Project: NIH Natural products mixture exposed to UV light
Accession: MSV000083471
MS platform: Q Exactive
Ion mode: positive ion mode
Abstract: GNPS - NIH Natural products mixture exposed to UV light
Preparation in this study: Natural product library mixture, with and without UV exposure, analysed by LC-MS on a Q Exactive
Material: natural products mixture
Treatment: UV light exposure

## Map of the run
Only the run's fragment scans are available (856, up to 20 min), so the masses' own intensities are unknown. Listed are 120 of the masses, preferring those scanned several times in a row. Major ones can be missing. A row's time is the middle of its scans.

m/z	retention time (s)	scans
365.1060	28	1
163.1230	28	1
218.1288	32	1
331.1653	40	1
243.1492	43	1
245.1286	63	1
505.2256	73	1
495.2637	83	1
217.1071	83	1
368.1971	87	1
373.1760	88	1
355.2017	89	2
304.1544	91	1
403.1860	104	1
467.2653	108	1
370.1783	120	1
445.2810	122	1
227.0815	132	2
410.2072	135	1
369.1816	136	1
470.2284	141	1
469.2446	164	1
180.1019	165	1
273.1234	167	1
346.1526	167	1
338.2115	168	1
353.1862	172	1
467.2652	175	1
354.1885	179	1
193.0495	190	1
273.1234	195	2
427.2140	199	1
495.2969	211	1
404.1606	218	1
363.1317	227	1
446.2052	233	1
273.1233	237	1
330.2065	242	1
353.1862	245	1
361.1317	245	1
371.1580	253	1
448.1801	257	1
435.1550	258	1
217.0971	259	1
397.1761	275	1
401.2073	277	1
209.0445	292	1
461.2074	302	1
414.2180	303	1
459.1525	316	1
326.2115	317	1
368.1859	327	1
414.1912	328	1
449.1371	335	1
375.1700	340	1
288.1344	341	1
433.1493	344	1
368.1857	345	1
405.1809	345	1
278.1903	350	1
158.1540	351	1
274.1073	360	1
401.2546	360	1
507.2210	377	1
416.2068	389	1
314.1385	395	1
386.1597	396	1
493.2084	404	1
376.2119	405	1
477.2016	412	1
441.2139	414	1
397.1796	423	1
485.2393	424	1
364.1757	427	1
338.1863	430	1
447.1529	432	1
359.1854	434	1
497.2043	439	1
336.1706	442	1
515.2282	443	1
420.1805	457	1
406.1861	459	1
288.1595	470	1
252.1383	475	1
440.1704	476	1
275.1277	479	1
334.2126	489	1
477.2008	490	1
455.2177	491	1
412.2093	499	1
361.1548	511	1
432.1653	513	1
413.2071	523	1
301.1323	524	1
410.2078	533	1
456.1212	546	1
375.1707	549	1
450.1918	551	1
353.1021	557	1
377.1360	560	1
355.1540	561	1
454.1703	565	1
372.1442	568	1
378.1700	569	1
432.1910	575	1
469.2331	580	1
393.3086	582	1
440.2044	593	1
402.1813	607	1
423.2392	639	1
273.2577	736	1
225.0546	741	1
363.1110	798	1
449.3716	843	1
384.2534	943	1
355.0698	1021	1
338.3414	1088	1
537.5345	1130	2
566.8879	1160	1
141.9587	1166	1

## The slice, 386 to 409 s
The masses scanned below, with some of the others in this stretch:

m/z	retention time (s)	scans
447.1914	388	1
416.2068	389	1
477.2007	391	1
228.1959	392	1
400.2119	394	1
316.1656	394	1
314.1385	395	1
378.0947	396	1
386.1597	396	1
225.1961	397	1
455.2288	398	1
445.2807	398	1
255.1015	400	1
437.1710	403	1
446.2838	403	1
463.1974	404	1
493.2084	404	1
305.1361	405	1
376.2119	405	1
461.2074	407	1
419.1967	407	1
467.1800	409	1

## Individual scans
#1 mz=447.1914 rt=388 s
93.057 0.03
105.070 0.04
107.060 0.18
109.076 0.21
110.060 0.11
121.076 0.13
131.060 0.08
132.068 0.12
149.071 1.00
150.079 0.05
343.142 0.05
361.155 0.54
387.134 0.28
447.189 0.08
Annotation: Ion formula probably C26H27N2O5+. Estimated probability 0.72.
Peak formulas, by exact mass:
- 105.070: C8H9+
- 107.060: C6H7N2+
- 109.076: C6H9N2+
- 110.060: C6H8NO+
- 121.076: C7H9N2+
- 131.060: C8H7N2+
- 132.068: C8H8N2+•
- 149.071: C8H9N2O+
- 361.155: C22H21N2O3+ (loss of C4H6O2)
- 387.134: C23H19N2O4+ (loss of C3H8O)
- 447.189: C26H27N2O5+ (precursor)

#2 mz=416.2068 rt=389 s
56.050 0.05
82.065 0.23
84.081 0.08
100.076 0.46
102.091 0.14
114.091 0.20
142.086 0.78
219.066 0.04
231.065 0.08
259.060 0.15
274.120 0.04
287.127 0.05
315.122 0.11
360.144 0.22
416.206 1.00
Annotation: C23H29NO6, [M+H]+: Cc1c(C)c2c(OCC(=O)N3CCC(O)CC3)cc3c(c2oc1=O)CCC(C)(C)O3 or an isomer (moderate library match).
Peak formulas, by exact mass:
- 100.076: C5H10NO+
- 102.091: C5H12NO+
- 114.091: C6H12NO+
- 142.086: C7H12NO2+
- 219.066: C12H11O4+
- 231.065: C13H11O4+
- 259.060: C14H11O5+
- 287.127: C17H19O4+
- 315.122: C18H19O5+
- 360.144: C19H22NO6+ (loss of C4H8)
- 416.206: C23H30NO6+ (precursor)

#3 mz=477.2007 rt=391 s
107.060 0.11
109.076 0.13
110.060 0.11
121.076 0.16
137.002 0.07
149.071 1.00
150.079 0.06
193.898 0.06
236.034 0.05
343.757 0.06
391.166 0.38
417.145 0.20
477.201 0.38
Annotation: Tentative formulas, best first: C20H26FN8O5+ 0.83. Top candidate: [M+H]+ of C20H25FN8O5. If C20H26FN8O5+: peaks explained: 149.071 C8H9N2O+, 121.076 C7H9N2+, 107.060 C6H7N2+. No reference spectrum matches.

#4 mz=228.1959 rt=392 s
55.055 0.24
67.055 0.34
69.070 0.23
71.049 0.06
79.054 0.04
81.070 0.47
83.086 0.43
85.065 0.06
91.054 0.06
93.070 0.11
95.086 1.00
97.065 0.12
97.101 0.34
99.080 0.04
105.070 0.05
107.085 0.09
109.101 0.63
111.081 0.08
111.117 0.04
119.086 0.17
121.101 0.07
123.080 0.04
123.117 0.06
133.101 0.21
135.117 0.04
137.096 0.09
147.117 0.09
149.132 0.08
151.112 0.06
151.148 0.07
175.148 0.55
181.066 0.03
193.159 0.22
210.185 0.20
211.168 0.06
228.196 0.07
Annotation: The ion is C13H26NO2+. Estimated probability 1.00.
Peak formulas, by exact mass:
- 55.055: C4H7+
- 67.055: C5H7+
- 69.070: C5H9+
- 71.049: C4H7O+
- 79.054: C6H7+
- 81.070: C6H9+
- 83.086: C6H11+
- 85.065: C5H9O+
- 91.054: C7H7+
- 93.070: C7H9+
- 95.086: C7H11+
- 97.065: C6H9O+
- 97.101: C7H13+
- 105.070: C8H9+
- 107.085: C8H11+
- 109.101: C8H13+
- 111.081: C7H11O+
- 111.117: C8H15+
- 119.086: C9H11+
- 121.101: C9H13+
- 123.117: C9H15+
- 133.101: C10H13+
- 135.117: C10H15+
- 147.117: C11H15+
- 149.132: C11H17+
- 151.112: C10H15O+
- 151.148: C11H19+ (loss of C2H7NO2)
- 175.148: C13H19+ (loss of 2 H2O + NH3)
- 193.159: C13H21O+ (loss of H2O + NH3)
- 210.185: C13H24NO+ (loss of H2O)
- 211.168: C13H23O2+ (loss of NH3)
- 228.196: C13H26NO2+ (precursor)

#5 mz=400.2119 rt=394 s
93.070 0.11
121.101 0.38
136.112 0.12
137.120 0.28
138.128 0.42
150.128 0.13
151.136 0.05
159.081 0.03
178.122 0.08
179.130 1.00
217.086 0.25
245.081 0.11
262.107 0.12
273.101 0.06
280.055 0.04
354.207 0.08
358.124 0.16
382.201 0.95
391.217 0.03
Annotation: Likely CCc1cc(=O)oc2c(C)c(OCC(=O)N3CCC4(O)CCCCC4C3)ccc12 or a close isomer (C23H29NO5, [M+H]+). Estimated probability 0.86. Likely class: Coumarins and derivatives.
Peak formulas, by exact mass:
- 93.070: C7H9+
- 121.101: C9H13+
- 136.112: C9H14N+
- 138.128: C9H16N+
- 150.128: C10H16N+
- 178.122: C11H16NO+
- 179.130: C11H17NO+•
- 217.086: C13H13O3+
- 245.081: C14H13O4+
- 262.107: C14H16NO4+
- 354.207: C22H28NO3+ (loss of CH2O2)
- 382.201: C23H28NO4+ (loss of H2O)

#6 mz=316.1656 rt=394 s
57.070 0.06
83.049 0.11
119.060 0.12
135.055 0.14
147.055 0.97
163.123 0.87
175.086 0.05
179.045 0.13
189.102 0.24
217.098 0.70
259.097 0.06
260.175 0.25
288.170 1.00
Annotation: Ion formula probably C17H22N3O3+. Estimated probability 0.56.
Structure candidates for C17H23N3O4 [M+H-H2O]+, most likely first:
- CC(C)C(NC(=O)N1c2ccccc2NC(=O)C1C(C)C)C(=O)O 0.26
- other 0.74
Peak formulas, by exact mass:
- 57.070: C4H9+
- 83.049: C5H7O+
- 119.060: C7H7N2+
- 135.055: C7H7N2O+
- 147.055: C8H7N2O+
- 163.123: C10H15N2+
- 175.086: C10H11N2O+
- 179.045: C8H7N2O3+
- 189.102: C11H13N2O+
- 217.098: C12H13N2O2+ (loss of C5H9NO)
- 260.175: C15H22N3O+ (loss of C2O2)
- 288.170: C16H22N3O2+ (loss of CO)

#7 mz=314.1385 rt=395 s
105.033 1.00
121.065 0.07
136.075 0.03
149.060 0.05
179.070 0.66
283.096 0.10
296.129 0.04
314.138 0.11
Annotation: The ion is C18H20NO4+. Estimated probability 1.00.
Peak formulas, by exact mass:
- 105.033: C7H5O+
- 121.065: C8H9O+
- 149.060: C9H9O2+
- 179.070: C10H11O3+
- 283.096: C17H15O4+ (loss of CH5N)
- 314.138: C18H20NO4+ (precursor)

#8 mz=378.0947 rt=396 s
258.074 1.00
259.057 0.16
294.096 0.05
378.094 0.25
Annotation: C19H17NNaO6+; most likely C19H17NO6 as [M+Na]+. No structure assigned. Estimated probability 0.94. Likely class: Cinnamic acids and derivatives.
Structure candidates for C19H17NO6 [M+Na]+, most likely first:
- COc1cc(C=CC(=O)NC(=O)c2ccccc2O)ccc1OC(C)=O 0.45
- COc1cc(C=CC(=O)Nc2ccccc2C(=O)O)ccc1OC(C)=O (in silico) 0.03
- other 0.52
Peak formulas, by exact mass:
- 258.074: C12H13NNaO4+
- 259.057: C12H12NaO5+
- 378.094: C19H17NNaO6+ (precursor)

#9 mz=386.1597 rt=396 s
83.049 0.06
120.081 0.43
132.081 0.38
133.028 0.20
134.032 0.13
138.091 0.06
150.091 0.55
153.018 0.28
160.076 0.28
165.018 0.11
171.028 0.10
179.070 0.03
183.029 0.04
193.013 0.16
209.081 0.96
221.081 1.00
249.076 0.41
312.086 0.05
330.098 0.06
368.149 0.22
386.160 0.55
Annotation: C21H23NO6, [M+H]+: CC1(C)CC(=O)c2c(O)cc(OCC(=O)Nc3ccc(CCO)cc3)cc2O1 or an isomer (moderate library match).
Peak formulas, by exact mass:
- 120.081: C8H10N+
- 132.081: C9H10N+
- 138.091: C8H12NO+
- 150.091: C9H12NO+
- 153.018: C7H5O4+
- 160.076: C10H10NO+
- 165.018: C8H5O4+
- 179.070: C10H11O3+
- 193.013: C9H5O5+
- 209.081: C11H13O4+
- 221.081: C12H13O4+
- 249.076: C13H13O5+
- 312.086: C17H14NO5+ (loss of C4H10O)
- 330.098: C17H16NO6+ (loss of C4H8)
- 368.149: C21H22NO5+ (loss of H2O)
- 386.160: C21H24NO6+ (precursor)

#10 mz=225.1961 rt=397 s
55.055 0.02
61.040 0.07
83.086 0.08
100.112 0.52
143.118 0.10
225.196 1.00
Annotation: Best structure, with high confidence: Dicyclohexylurea, O=C(NC1CCCCC1)NC1CCCCC1 (C13H24N2O, [M+H]+). Estimated probability 0.99.
Structure candidates for C13H24N2O [M+H]+, most likely first:
- Dicyclohexylurea, O=C(NC1CCCCC1)NC1CCCCC1 0.99
- other 0.01
Peak formulas, by exact mass:
- 55.055: C4H7+
- 83.086: C6H11+ (*C1CCCCC1)
- 100.112: C6H14N+ (*NC1CCCCC1)
- 143.118: C7H15N2O+ (*NC(=O)NC1CCCCC1)
- 225.196: C13H25N2O+ (precursor)

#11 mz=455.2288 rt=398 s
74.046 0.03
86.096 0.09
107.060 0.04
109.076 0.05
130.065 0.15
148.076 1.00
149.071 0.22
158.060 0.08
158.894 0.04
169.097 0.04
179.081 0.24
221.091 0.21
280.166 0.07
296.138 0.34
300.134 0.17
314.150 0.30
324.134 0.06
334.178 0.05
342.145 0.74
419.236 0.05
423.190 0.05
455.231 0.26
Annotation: C24H31N4O5+; most likely C24H30N4O5 as [M+H]+. No structure assigned. Estimated probability 0.76.
Structure candidates for C24H30N4O5 [M+H]+, most likely first:
- CC(C)C(C(=O)Nc1ccccc1C(=O)O)N(C)C(=O)CNC(=O)c1ccccc1N(C)C 0.10
- CC(C)C(C(=O)N(C(=O)CN)C(=O)c1ccccc1N(C)C)N(C)c1ccccc1C(=O)O 0.05
- other 0.85
Peak formulas, by exact mass:
- 86.096: C5H12N+
- 107.060: C6H7N2+
- 109.076: C6H9N2+
- 130.065: C9H8N+
- 148.076: C9H10NO+
- 149.071: C8H9N2O+
- 158.060: C10H8NO+
- 169.097: C8H13N2O2+
- 179.081: C9H11N2O2+
- 221.091: C11H13N2O3+
- 280.166: C14H22N3O3+
- 296.138: C17H18N3O2+
- 300.134: C16H18N3O3+
- 314.150: C17H20N3O3+
- 324.134: C18H18N3O3+
- 342.145: C18H20N3O4+
- 455.231: C24H31N4O5+ (precursor)

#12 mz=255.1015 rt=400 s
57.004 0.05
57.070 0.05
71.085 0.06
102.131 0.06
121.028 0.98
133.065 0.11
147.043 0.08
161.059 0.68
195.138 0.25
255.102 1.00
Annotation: C16H15O3+; most likely C16H14O3 as [M+H]+. No structure assigned. Estimated probability 0.99.
Structure candidates for C16H14O3 [M+H]+, most likely first:
- 2'-Hydroxy-4-methoxychalcone, COc1ccc(C=CC(=O)c2ccccc2O)cc1 0.11
- 1-(4-hydroxyphenyl)-3-(4-methoxyphenyl)prop-2-en-1-one, COc1ccc(C=CC(=O)c2ccc(O)cc2)cc1 0.05
- other 0.84
Peak formulas, by exact mass:
- 57.070: C4H9+
- 121.028: C7H5O2+
- 133.065: C9H9O+
- 147.043: C9H7O2+
- 161.059: C10H9O2+ (loss of C6H6O)
- 255.102: C16H15O3+ (precursor)

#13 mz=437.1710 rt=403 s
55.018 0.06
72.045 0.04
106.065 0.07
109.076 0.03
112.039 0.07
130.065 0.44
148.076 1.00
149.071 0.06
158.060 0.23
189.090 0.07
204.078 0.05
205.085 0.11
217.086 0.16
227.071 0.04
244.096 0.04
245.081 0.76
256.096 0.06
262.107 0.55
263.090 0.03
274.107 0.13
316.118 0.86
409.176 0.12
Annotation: Ion formula probably C24H25N2O6+. Estimated probability 0.87.
Peak formulas, by exact mass:
- 55.018: C3H3O+
- 106.065: C7H8N+
- 112.039: C5H6NO2+
- 130.065: C9H8N+
- 148.076: C9H10NO+
- 149.071: C8H9N2O+
- 158.060: C10H8NO+
- 205.085: C12H13O3+
- 217.086: C13H13O3+
- 245.081: C14H13O4+
- 256.096: C15H14NO3+
- 262.107: C14H16NO4+
- 274.107: C15H16NO4+
- 316.118: C17H18NO5+
- 409.176: C23H25N2O5+ (loss of CO)

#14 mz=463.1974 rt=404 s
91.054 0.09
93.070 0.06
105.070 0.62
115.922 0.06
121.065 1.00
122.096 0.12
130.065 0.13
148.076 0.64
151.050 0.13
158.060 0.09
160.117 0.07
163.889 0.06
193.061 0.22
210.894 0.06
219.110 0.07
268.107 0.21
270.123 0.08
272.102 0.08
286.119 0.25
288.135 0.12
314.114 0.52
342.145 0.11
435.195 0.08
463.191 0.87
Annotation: Tentative formulas, best first: C25H27N4O5+ 0.62. Top candidate: [M+H]+ of C25H26N4O5. If C25H27N4O5+: assigned ions: 342.145 C18H20N3O4+, 314.114 C16H16N3O4+, 286.119 C15H16N3O3+, 272.102 C14H14N3O3+, 270.123 C15H16N3O2+, 268.107 C15H14N3O2+, 193.061 C9H9N2O3+, 158.060 C10H8NO+, 151.050 C7H7N2O2+, 148.076 C9H10NO+, 130.065 C9H8N+, 122.096 C8H12N+, 121.065 C8H9O+, 105.070 C8H9+, 93.070 C7H9+, 91.054 C7H7+. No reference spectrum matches.

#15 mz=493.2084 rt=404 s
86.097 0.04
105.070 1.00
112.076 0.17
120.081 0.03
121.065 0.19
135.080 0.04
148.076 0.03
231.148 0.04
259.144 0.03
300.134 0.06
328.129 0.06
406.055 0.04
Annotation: Tentative formulas, best first: C26H29N4O6+ 0.60. Top candidate: [M+H]+ of C26H28N4O6. If C26H29N4O6+: assigned ions: 328.129 C17H18N3O4+, 300.134 C16H18N3O3+, 121.065 C8H9O+, 112.076 C6H10NO+, 105.070 C8H9+. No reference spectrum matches.

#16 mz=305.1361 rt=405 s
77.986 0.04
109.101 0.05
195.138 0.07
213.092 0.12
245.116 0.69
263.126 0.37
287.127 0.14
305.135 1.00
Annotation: C15H22NaO5+; most likely C15H22O5 as [M+Na]+. No structure assigned.

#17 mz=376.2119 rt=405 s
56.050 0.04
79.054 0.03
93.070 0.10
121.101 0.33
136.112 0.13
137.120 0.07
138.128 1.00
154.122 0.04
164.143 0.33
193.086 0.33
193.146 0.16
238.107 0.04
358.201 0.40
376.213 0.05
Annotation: C21H30NO5+; most likely C21H29NO5 as [M+H]+. No structure assigned. Estimated probability 0.99.
Structure candidates for C21H29NO5 [M+H]+, most likely first:
- COc1cc(C(C)=O)ccc1OC(C)C(=O)N1CCC2(O)CCCCC2C1 (in silico) 0.13
- other 0.87
Peak formulas, by exact mass:
- 56.050: C3H6N+
- 93.070: C7H9+
- 121.101: C9H13+
- 136.112: C9H14N+
- 138.128: C9H16N+
- 164.143: C11H18N+
- 193.086: C11H13O3+
- 193.146: C12H19NO+•
- 238.107: C12H16NO4+
- 358.201: C21H28NO4+ (loss of H2O)
- 376.213: C21H30NO5+ (precursor)

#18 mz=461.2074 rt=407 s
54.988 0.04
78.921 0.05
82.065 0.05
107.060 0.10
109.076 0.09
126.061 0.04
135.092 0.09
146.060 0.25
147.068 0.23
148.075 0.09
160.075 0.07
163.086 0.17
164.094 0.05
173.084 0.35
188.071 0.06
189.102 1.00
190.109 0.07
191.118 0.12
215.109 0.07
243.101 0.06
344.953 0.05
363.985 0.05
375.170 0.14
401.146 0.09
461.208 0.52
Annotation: Level 3: C27H28N2O5 | [M+H]+ | N1(C(=O)COc2ccc3c4c(c(=O)oc3c2C)CCCC4)CC2CC(C1)c1cccc(=O)n1C2 or isomer.
Peak formulas, by exact mass:
- 146.060: C9H8NO+
- 147.068: C9H9NO+•
- 148.075: C9H10NO+
- 160.075: C10H10NO+
- 173.084: C11H11NO+•
- 188.071: C11H10NO2+
- 189.102: C11H13N2O+
- 191.118: C11H15N2O+
- 243.101: C15H15O3+
- 461.208: C27H29N2O5+ (precursor)

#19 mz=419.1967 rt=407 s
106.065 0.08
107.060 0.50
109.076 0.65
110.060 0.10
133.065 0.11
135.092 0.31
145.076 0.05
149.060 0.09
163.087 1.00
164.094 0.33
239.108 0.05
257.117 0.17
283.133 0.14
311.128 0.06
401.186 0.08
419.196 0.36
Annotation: C25H27N2O4+; most likely C25H26N2O4 as [M+H]+. No structure assigned. Estimated probability 0.78.
Peak formulas, by exact mass:
- 106.065: C7H8N+
- 107.060: C6H7N2+
- 109.076: C6H9N2+
- 110.060: C6H8NO+
- 133.065: C9H9O+
- 135.092: C8H11N2+
- 145.076: C9H9N2+
- 149.060: C9H9O2+
- 163.087: C9H11N2O+
- 164.094: C9H12N2O+•
- 239.108: C16H15O2+
- 257.117: C16H17O3+
- 283.133: C18H19O3+
- 311.128: C19H19O4+
- 401.186: C25H25N2O3+ (loss of H2O)
- 419.196: C25H27N2O4+ (precursor)

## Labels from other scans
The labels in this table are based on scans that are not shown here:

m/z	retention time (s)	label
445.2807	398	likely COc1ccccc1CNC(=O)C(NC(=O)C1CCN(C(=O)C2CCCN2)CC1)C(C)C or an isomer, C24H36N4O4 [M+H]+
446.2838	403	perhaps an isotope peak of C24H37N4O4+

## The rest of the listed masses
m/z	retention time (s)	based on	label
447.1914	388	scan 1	tentatively C26H27N2O5+
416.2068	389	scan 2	tentatively Cc1c(C)c2c(OCC(=O)N3CCC(O)CC3)cc3c(c2oc1=O)CCC(C)(C)O3 or an isomer, C23H29NO6 [M+H]+
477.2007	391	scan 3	unknown
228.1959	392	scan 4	C13H26NO2+
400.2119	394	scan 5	likely CCc1cc(=O)oc2c(C)c(OCC(=O)N3CCC4(O)CCCCC4C3)ccc12 or an isomer, C23H29NO5 [M+H]+
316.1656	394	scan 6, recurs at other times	tentatively C17H22N3O3+ (perhaps background, or a peak's tail)
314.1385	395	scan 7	C18H20NO4+
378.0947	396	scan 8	probably C19H17NO6 [M+Na]+
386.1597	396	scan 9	tentatively CC1(C)CC(=O)c2c(O)cc(OCC(=O)Nc3ccc(CCO)cc3)cc2O1 or an isomer, C21H23NO6 [M+H]+
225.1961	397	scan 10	Dicyclohexylurea, C13H24N2O [M+H]+, usually a lab contaminant
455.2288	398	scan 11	probably C24H30N4O5 [M+H]+
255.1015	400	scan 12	probably C16H14O3 [M+H]+
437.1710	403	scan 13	tentatively C24H25N2O6+
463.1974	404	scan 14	unknown
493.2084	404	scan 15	unknown
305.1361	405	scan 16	probably C15H22O5 [M+Na]+
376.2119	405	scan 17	probably C21H29NO5 [M+H]+
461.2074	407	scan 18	tentatively Cc1c(OCC(=O)N2CC3CC(C2)c2cccc(=O)n2C3)ccc2c3c(c(=O)oc12)CCCC3 or an isomer, C27H28N2O5 [M+H]+
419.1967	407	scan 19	probably C25H26N2O4 [M+H]+
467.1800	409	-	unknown